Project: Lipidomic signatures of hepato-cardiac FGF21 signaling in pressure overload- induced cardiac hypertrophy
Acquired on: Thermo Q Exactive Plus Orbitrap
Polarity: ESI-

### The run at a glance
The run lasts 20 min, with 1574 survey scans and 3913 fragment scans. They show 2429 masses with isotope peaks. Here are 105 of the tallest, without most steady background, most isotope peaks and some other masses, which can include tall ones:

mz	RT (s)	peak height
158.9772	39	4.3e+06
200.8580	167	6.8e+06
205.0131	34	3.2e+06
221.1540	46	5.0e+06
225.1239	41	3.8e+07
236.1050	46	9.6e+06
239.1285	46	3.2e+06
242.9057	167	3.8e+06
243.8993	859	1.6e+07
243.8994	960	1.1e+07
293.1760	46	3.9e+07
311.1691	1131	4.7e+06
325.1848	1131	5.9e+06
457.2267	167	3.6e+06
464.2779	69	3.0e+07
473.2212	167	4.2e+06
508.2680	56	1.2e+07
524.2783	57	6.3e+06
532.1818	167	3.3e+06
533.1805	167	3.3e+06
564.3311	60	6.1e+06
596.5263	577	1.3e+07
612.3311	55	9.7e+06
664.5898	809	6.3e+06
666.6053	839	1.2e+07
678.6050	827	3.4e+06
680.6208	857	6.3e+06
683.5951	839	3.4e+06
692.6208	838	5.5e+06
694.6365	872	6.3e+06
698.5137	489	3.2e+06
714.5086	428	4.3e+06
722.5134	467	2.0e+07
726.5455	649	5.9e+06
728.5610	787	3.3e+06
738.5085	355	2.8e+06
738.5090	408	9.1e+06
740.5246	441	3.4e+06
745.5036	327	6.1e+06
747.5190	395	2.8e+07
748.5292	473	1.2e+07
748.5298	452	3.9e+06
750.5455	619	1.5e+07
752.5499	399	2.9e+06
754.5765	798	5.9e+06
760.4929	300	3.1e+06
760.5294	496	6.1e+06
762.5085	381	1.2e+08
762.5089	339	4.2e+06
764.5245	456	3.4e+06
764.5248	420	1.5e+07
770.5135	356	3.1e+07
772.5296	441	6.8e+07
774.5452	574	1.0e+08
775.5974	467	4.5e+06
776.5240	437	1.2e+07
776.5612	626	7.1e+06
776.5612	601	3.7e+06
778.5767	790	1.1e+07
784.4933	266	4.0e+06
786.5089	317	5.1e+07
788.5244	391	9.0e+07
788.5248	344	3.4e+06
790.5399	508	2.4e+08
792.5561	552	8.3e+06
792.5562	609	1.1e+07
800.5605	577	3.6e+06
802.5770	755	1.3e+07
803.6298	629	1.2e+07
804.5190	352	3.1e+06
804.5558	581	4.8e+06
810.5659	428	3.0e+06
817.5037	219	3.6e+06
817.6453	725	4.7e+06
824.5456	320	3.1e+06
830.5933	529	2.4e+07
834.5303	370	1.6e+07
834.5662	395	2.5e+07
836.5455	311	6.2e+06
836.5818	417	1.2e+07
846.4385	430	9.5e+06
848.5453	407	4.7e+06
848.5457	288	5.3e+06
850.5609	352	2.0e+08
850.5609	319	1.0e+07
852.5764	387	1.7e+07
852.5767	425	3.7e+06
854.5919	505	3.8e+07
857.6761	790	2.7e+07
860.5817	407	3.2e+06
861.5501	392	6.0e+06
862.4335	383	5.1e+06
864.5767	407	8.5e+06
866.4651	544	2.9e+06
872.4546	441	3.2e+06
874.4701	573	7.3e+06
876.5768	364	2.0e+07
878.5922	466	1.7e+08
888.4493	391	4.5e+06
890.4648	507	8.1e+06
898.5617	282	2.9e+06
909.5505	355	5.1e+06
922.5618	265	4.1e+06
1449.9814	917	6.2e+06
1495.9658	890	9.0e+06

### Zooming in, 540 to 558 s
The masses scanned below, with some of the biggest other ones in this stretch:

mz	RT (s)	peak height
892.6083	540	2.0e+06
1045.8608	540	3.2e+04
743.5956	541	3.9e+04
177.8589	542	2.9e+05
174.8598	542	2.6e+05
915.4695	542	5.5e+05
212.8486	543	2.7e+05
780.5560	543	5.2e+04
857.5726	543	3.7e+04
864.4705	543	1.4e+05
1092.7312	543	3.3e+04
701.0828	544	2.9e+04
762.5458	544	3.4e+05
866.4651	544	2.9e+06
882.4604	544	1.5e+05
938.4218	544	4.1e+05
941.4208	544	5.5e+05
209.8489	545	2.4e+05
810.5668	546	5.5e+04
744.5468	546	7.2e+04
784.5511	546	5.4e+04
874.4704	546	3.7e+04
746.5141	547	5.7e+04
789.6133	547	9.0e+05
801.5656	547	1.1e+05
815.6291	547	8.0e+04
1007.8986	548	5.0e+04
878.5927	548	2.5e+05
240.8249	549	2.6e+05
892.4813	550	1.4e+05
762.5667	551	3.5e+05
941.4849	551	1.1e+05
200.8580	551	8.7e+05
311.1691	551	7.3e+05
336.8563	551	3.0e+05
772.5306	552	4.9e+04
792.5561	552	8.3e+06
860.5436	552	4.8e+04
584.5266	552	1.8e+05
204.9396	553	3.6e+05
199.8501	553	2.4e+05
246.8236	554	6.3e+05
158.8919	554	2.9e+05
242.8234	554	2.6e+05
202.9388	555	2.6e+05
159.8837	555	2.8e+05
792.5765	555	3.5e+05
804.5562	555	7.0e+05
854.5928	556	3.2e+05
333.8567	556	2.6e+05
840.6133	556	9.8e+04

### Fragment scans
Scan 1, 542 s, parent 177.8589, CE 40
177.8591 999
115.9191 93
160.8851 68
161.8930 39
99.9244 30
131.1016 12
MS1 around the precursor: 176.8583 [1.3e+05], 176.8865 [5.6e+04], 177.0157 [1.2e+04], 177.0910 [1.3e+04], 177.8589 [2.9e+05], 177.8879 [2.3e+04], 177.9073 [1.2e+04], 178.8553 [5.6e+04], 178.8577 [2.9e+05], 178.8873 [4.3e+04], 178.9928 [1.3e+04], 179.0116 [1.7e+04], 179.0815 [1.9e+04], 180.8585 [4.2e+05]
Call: Likely inorganic or metal-containing ion.

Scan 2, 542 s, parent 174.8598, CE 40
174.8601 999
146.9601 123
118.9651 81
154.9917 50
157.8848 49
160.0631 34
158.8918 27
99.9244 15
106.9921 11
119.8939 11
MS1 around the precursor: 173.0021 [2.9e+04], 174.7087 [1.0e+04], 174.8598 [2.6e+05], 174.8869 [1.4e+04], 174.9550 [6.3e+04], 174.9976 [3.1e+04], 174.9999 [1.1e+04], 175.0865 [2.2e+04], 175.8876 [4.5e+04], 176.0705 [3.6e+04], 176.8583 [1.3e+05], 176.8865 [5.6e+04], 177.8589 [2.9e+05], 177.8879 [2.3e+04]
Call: Likely inorganic or metal-containing ion.

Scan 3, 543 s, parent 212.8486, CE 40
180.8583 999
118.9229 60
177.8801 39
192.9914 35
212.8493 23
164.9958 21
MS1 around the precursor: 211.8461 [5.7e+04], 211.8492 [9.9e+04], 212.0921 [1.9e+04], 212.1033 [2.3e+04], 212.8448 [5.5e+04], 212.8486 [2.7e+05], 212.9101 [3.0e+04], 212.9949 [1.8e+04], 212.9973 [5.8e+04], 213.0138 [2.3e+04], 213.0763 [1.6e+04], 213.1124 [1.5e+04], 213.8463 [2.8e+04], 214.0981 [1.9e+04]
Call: Likely inorganic or metal-containing ion.

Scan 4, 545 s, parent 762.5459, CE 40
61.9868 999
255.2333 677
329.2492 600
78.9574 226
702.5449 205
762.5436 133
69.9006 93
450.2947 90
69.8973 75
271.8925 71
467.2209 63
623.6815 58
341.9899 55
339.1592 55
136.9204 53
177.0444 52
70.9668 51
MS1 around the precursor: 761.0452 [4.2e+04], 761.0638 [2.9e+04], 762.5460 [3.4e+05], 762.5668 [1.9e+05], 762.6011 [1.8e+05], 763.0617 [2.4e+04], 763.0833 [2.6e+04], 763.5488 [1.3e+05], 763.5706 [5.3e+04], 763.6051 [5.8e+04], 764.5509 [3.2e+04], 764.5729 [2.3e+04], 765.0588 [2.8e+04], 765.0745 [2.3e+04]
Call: Best ion formula, uncertain: C44H77NO7P-. The spectrum may be mixed.

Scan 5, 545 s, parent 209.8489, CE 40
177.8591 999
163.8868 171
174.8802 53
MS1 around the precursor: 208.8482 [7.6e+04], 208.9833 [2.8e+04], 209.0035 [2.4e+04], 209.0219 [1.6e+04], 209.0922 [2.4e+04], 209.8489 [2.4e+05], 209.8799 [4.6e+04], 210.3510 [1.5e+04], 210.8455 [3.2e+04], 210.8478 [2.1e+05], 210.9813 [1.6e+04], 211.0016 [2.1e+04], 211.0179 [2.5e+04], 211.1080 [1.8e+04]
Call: Likely inorganic or metal-containing ion.

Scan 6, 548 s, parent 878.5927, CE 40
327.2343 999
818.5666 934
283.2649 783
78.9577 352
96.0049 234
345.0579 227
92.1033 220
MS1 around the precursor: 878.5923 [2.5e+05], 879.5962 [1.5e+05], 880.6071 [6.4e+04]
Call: Lipid: PC 18:0_22:6 (C48H84NO8P, [M+HCOO]-).

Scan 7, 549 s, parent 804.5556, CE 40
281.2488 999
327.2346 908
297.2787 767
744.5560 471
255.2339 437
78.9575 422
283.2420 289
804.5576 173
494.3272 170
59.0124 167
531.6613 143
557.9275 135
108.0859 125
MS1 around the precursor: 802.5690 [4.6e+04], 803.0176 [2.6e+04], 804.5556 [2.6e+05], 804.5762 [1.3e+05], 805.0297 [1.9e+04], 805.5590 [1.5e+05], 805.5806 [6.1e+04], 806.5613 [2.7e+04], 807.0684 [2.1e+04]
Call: Best ion formula, uncertain: C46H79NO8P-.

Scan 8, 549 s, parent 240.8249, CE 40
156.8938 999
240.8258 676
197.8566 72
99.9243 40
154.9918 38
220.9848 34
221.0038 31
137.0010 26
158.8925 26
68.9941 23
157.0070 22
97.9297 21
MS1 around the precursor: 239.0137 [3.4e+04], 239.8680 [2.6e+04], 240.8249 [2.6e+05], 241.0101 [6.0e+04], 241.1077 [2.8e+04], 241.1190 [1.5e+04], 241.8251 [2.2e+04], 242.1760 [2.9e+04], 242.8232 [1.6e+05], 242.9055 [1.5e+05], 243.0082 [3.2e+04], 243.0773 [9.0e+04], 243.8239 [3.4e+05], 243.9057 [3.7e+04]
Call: Likely inorganic or metal-containing ion.

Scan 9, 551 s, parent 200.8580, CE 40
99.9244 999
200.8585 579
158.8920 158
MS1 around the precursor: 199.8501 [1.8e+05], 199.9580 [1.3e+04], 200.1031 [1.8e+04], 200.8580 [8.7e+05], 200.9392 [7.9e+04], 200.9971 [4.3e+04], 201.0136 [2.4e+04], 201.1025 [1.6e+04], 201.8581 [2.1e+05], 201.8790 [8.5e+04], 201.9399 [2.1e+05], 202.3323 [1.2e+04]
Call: Likely inorganic or metal-containing ion.

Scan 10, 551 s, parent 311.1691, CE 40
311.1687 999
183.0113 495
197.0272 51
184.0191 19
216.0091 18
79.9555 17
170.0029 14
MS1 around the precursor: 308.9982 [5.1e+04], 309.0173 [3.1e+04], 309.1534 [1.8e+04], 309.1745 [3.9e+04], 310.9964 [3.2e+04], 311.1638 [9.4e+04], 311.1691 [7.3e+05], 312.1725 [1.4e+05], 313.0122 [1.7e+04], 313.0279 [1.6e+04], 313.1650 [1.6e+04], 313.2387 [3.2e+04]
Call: C17H27O3S-; most likely C17H28O3S as [M-H]-. No structure assigned. Class: Benzene and substituted derivatives.
Possible structures for C17H28O3S [M-H]- (probability): 13% 4-undecan-3-ylbenzenesulfonic acid, CCCCCCCCC(CC)c1ccc(S(=O)(=O)O)cc1; 11% 4-undecan-6-ylbenzenesulfonic acid, CCCCCC(CCCCC)c1ccc(S(=O)(=O)O)cc1; 7% C11-LAS, CCCCCCC(CCCC)c1ccc(S(=O)(=O)O)cc1; 7% 4-undecan-2-ylbenzenesulfonic acid, CCCCCCCCCC(C)c1ccc(S(=O)(=O)O)cc1; 62% not listed

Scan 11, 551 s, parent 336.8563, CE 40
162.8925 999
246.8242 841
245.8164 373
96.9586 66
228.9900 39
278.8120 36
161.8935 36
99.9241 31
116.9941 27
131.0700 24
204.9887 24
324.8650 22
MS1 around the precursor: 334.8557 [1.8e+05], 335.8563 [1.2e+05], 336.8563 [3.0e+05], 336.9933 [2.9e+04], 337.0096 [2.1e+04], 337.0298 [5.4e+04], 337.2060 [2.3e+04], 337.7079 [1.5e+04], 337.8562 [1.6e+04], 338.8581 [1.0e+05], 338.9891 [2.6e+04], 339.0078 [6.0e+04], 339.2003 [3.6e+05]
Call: Likely inorganic or metal-containing ion.

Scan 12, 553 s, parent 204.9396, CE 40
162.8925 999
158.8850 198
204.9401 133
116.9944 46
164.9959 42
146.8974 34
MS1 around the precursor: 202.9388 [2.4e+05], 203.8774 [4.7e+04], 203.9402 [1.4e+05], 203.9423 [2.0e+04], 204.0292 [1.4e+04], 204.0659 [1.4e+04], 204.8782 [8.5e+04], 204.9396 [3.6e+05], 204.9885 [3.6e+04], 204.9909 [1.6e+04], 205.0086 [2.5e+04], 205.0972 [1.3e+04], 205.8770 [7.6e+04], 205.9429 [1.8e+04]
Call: Likely inorganic or metal-containing ion.

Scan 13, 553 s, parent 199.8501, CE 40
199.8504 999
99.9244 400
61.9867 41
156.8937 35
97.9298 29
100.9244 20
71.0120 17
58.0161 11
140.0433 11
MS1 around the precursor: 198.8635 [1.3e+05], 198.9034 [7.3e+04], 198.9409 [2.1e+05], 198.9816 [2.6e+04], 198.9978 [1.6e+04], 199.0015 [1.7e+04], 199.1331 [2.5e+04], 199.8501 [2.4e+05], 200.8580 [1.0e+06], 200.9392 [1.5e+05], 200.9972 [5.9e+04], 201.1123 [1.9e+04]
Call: Likely inorganic or metal-containing ion.

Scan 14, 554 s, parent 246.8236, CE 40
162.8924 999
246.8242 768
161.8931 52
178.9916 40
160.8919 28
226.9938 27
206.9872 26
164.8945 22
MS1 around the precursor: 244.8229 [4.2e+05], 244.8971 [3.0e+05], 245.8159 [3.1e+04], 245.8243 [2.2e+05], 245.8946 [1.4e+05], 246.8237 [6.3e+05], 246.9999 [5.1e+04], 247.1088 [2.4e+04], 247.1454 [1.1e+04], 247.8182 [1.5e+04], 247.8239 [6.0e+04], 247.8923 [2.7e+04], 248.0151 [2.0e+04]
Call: Likely inorganic or metal-containing ion.

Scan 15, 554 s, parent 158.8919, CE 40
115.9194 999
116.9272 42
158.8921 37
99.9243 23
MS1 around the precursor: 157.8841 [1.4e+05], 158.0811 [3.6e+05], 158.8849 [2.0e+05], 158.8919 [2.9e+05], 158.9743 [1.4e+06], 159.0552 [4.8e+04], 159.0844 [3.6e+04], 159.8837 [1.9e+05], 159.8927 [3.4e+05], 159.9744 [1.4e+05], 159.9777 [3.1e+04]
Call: Likely inorganic or metal-containing ion. The spectrum may be mixed.

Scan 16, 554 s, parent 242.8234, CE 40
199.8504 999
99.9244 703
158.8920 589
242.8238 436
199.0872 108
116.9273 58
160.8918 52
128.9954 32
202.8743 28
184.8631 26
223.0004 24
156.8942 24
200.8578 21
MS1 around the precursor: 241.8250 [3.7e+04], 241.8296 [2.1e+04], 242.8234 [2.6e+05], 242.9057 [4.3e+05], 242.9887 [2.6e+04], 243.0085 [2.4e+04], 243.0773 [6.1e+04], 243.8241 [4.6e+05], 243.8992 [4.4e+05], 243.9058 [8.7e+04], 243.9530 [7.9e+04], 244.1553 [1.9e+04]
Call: Likely inorganic or metal-containing ion. The spectrum may be mixed.

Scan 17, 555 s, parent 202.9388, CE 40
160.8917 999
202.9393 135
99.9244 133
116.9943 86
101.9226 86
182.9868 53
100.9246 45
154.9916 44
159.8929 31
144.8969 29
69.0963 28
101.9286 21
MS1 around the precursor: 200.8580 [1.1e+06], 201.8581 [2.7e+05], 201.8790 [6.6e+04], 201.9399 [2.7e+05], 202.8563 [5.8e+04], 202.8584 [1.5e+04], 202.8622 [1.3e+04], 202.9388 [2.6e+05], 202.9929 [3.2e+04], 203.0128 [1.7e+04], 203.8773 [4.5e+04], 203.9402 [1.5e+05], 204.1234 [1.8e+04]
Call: Likely inorganic or metal-containing ion.

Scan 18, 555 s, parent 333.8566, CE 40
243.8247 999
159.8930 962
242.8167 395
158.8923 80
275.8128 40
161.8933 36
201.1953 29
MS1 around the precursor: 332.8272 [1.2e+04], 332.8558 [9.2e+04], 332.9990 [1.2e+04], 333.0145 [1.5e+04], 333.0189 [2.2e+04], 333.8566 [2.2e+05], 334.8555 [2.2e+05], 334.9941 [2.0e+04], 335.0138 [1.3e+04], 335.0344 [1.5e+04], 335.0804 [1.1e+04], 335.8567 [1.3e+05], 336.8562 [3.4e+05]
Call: Likely inorganic or metal-containing ion.

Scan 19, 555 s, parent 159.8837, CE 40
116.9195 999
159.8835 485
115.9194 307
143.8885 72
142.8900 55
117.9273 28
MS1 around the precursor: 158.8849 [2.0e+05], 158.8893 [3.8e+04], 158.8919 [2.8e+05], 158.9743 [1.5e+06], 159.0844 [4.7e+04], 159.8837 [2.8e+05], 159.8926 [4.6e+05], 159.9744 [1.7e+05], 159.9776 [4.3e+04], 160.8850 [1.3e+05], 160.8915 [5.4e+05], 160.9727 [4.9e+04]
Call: Likely inorganic or metal-containing ion. The spectrum may be mixed.

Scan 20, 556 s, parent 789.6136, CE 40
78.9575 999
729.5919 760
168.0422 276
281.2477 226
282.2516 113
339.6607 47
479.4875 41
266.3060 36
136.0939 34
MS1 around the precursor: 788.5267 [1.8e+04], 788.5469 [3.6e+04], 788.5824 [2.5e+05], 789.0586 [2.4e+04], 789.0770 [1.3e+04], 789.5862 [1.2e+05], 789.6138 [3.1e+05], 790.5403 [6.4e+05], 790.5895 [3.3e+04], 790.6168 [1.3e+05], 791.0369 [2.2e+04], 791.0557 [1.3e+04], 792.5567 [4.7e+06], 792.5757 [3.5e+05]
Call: Lipid: SM 37:1;O2 (C42H85N2O6P, [M+HCOO]-).

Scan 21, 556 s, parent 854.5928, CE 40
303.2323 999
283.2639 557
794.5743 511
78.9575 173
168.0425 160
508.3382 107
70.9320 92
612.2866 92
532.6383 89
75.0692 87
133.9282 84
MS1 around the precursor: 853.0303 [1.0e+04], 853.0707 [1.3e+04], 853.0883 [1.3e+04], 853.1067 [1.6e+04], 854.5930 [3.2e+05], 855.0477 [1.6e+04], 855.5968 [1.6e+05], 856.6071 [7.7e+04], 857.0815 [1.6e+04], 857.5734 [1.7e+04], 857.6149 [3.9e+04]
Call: The fragments point to phosphatidylcholine: PC 18:0_20:4, C46H84NO8P, [M+HCOO]-.

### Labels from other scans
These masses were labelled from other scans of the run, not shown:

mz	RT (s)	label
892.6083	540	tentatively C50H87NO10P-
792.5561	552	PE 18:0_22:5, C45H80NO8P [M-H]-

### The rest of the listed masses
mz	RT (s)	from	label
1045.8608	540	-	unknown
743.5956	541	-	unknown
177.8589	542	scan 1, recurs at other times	probably an inorganic or metal-containing ion (perhaps background, or a peak's tail)
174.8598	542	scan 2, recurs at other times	probably an inorganic or metal-containing ion (perhaps background, or a peak's tail)
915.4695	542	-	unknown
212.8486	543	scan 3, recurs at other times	probably an inorganic or metal-containing ion (perhaps background, or a peak's tail)
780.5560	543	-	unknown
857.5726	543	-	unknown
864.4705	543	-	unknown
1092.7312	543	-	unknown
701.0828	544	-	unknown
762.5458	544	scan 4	tentatively C44H77NO7P- (the spectrum may be mixed)
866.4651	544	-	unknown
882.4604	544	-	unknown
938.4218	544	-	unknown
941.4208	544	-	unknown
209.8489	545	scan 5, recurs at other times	probably an inorganic or metal-containing ion (perhaps background, or a peak's tail)
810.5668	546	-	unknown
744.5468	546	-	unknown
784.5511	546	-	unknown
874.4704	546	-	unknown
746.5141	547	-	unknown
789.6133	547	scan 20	SM 37:1;O2, C42H85N2O6P [M+HCOO]-
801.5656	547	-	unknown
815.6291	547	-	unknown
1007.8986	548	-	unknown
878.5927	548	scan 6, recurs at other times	PC 18:0_22:6, C48H84NO8P [M+HCOO]- (perhaps background, or a peak's tail)
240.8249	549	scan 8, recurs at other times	probably an inorganic or metal-containing ion (perhaps background, or a peak's tail)
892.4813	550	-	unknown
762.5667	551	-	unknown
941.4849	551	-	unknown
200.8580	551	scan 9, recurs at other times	probably an inorganic or metal-containing ion (perhaps background, or a peak's tail)
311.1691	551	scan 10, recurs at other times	probably C17H28O3S [M-H]- (perhaps background, or a peak's tail)
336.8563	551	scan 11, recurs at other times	probably an inorganic or metal-containing ion (perhaps background, or a peak's tail)
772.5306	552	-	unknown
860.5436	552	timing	probably [M-H+HCOONa]- of the molecule that gives 792.5561 (PE 18:0_22:5)
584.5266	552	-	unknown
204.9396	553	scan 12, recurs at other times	probably an inorganic or metal-containing ion (perhaps background, or a peak's tail)
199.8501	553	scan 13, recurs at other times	probably an inorganic or metal-containing ion (perhaps background, or a peak's tail)
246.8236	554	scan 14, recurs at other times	probably an inorganic or metal-containing ion (perhaps background, or a peak's tail)
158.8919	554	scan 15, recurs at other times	probably an inorganic or metal-containing ion (perhaps background, or a peak's tail)
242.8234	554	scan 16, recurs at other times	probably an inorganic or metal-containing ion (perhaps background, or a peak's tail)
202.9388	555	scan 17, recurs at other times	probably an inorganic or metal-containing ion (perhaps background, or a peak's tail)
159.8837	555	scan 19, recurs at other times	probably an inorganic or metal-containing ion (perhaps background, or a peak's tail)
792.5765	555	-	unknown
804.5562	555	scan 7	tentatively C46H79NO8P-
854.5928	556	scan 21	PC 18:0_20:4, C46H84NO8P [M+HCOO]-
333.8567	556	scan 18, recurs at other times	probably an inorganic or metal-containing ion (perhaps background, or a peak's tail)
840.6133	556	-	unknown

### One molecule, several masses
- At 552 s, 2 masses probably come from one molecule, PE 18:0_22:5 (C45H80NO8P): 792.5561 [M-H]- and 860.5436 [M-H+HCOONa]-.